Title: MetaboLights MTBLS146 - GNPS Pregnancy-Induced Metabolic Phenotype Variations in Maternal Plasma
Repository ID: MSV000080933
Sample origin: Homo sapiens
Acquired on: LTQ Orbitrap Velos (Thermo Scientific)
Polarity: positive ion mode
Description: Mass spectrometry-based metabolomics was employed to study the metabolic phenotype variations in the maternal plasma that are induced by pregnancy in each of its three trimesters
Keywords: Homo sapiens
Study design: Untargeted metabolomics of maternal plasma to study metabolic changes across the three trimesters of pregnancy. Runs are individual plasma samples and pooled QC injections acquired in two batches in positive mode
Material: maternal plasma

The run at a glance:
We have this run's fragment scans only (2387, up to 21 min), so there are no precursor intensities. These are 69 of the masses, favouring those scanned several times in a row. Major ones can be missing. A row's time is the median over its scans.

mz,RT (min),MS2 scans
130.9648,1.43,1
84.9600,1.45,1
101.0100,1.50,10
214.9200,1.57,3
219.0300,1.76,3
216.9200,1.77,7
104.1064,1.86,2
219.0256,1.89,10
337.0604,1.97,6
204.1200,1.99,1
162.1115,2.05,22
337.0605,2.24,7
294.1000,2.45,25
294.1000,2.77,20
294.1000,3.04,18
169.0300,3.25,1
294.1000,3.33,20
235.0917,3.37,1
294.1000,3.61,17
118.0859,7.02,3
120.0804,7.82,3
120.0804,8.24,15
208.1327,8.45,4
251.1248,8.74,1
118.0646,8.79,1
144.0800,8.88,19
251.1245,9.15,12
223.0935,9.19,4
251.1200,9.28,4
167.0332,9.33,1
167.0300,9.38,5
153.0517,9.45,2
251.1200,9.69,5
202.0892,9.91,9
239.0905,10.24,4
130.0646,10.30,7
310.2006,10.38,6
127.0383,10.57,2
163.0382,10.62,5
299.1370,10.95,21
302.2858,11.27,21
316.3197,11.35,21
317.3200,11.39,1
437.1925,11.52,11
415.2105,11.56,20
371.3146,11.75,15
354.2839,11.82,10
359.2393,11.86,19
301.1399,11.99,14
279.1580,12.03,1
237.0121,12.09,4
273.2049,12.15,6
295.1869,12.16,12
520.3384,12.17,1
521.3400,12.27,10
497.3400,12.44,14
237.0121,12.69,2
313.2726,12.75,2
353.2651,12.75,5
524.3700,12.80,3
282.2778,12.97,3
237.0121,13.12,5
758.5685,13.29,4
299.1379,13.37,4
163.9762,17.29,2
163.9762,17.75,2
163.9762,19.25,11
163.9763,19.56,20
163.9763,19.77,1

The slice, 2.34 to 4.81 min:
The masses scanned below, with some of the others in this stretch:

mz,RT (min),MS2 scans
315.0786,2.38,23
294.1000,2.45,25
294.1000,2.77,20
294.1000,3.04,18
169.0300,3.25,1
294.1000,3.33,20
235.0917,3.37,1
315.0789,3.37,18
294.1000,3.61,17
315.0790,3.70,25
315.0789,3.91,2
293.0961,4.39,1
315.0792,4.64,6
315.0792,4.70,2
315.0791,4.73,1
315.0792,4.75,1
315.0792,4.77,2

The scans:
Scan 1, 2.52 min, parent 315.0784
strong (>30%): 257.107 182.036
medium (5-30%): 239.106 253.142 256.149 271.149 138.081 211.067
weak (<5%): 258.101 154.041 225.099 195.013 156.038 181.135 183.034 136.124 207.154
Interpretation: Tentative composition C10H16N2NaO8+. This scan alone may not settle the call. Some main peaks are unassigned, so the spectrum may be mixed.

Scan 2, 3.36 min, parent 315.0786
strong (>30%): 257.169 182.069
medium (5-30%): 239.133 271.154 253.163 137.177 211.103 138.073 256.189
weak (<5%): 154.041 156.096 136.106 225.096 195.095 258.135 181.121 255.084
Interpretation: Tentative composition C10H16N2NaO8+. This scan alone may not settle the call. Some main peaks are unassigned, so the spectrum may be mixed.

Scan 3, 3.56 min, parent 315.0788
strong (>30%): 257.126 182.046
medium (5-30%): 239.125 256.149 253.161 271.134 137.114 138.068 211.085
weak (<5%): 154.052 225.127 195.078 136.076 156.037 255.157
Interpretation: Tentative composition C10H16N2NaO8+. This scan alone may not settle the call. Some main peaks are unassigned, so the spectrum may be mixed.

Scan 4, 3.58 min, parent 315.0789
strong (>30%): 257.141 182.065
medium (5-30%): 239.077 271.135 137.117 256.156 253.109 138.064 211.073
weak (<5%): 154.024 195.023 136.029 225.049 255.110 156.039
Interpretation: The ion is C10H16N2NaO8+. This scan alone may not settle the call. Some main peaks are unassigned, so the spectrum may be mixed.

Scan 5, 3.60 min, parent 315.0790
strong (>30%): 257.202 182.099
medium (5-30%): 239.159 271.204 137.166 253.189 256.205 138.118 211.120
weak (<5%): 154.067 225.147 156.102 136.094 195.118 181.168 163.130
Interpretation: The ion is C10H16N2NaO8+. This scan alone may not settle the call. Some main peaks are unassigned, so the spectrum may be mixed.

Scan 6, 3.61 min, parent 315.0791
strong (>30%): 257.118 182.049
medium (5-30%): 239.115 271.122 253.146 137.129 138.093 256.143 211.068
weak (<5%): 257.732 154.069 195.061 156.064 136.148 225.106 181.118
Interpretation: The ion is C10H16N2NaO8+. This scan alone may not settle the call. Some main peaks are unassigned, so the spectrum may be mixed.

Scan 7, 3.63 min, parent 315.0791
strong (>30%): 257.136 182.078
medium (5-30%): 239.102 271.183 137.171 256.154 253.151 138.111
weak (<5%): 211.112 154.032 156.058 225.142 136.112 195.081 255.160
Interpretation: The ion is C10H16N2NaO8+. This scan alone may not settle the call. Some main peaks are unassigned, so the spectrum may be mixed.

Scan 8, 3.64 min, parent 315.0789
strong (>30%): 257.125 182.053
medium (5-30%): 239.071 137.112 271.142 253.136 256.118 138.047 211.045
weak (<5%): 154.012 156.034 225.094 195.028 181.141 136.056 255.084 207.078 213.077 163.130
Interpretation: Tentative composition C10H16N2NaO8+. This scan alone may not settle the call. Some main peaks are unassigned, so the spectrum may be mixed.

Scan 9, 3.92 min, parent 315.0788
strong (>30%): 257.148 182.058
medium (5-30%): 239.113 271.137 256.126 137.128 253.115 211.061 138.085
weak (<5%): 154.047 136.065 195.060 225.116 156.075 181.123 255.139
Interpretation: The ion is C10H16N2NaO8+. This scan alone may not settle the call. Some main peaks are unassigned, so the spectrum may be mixed.

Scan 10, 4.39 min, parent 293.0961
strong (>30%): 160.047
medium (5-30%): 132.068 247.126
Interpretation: Likely EDTA, O=C(O)CN(CCN(CC(=O)O)CC(=O)O)CC(=O)O (C10H16N2O8, [M+H]+). This ion alone may not settle the call. Estimated probability 0.81.

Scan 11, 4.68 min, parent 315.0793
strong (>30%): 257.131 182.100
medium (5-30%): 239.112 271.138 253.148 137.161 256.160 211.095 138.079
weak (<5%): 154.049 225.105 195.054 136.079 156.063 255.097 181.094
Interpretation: Tentative composition C10H16N2NaO8+. This scan alone may not settle the call. Some main peaks are unassigned, so the spectrum may be mixed.

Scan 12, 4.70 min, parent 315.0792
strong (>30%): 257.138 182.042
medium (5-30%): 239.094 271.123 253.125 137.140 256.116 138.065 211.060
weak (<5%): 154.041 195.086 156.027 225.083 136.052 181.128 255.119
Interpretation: Tentative composition C10H16N2NaO8+. This scan alone may not settle the call. Some main peaks are unassigned, so the spectrum may be mixed.

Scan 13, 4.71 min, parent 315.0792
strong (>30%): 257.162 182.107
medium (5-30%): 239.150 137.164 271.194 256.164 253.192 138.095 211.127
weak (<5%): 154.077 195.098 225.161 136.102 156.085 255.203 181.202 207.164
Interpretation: Tentative composition C10H16N2NaO8+. This scan alone may not settle the call. Some main peaks are unassigned, so the spectrum may be mixed.

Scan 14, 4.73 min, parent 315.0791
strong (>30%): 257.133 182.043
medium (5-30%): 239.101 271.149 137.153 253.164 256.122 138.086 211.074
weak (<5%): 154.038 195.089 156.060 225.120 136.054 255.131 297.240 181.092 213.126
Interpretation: Tentative composition C10H16N2NaO8+. Some main peaks are unassigned, so the spectrum may be mixed.

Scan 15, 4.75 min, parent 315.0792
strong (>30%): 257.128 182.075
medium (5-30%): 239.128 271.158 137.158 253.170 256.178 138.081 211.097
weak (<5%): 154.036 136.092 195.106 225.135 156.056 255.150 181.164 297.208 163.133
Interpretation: Tentative composition C10H16N2NaO8+. This scan alone may not settle the call. Some main peaks are unassigned, so the spectrum may be mixed.

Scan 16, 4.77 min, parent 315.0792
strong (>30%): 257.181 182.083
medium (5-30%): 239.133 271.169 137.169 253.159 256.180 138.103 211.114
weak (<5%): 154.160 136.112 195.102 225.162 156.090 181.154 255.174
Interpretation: Tentative composition C10H16N2NaO8+. This scan alone may not settle the call. Some main peaks are unassigned, so the spectrum may be mixed.

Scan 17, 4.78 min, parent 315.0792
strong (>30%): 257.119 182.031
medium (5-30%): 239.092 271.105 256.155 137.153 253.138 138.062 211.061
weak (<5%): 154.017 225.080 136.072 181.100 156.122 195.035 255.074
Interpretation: Tentative composition C10H16N2NaO8+. This scan alone may not settle the call. Some main peaks are unassigned, so the spectrum may be mixed.

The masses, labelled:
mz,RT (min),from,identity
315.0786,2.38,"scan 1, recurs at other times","tentatively C10H16N2NaO8+ (the spectrum may be mixed) (perhaps background, or a peak's tail)"
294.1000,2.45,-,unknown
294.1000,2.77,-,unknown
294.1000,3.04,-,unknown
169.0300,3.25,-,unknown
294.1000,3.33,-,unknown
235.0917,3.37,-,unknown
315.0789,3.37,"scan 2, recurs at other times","tentatively C10H16N2NaO8+ (the spectrum may be mixed) (perhaps background, or a peak's tail)"
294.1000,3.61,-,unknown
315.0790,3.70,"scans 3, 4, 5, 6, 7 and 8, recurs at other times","tentatively C10H16N2NaO8+ (the spectrum may be mixed) (perhaps background, or a peak's tail)"
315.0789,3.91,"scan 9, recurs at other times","probably C10H16N2NaO8+ (the spectrum may be mixed) (perhaps background, or a peak's tail)"
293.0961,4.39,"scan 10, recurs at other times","likely EDTA, C10H16N2O8 [M+H]+, usually a lab contaminant (perhaps background, or a peak's tail)"
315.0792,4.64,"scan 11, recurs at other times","tentatively C10H16N2NaO8+ (the spectrum may be mixed) (perhaps background, or a peak's tail)"
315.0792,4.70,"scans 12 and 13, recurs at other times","tentatively C10H16N2NaO8+ (the spectrum may be mixed) (perhaps background, or a peak's tail)"
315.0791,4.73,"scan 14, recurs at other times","tentatively C10H16N2NaO8+ (the spectrum may be mixed) (perhaps background, or a peak's tail)"
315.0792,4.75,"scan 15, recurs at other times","tentatively C10H16N2NaO8+ (the spectrum may be mixed) (perhaps background, or a peak's tail)"
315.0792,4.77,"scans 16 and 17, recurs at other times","tentatively C10H16N2NaO8+ (the spectrum may be mixed) (perhaps background, or a peak's tail)"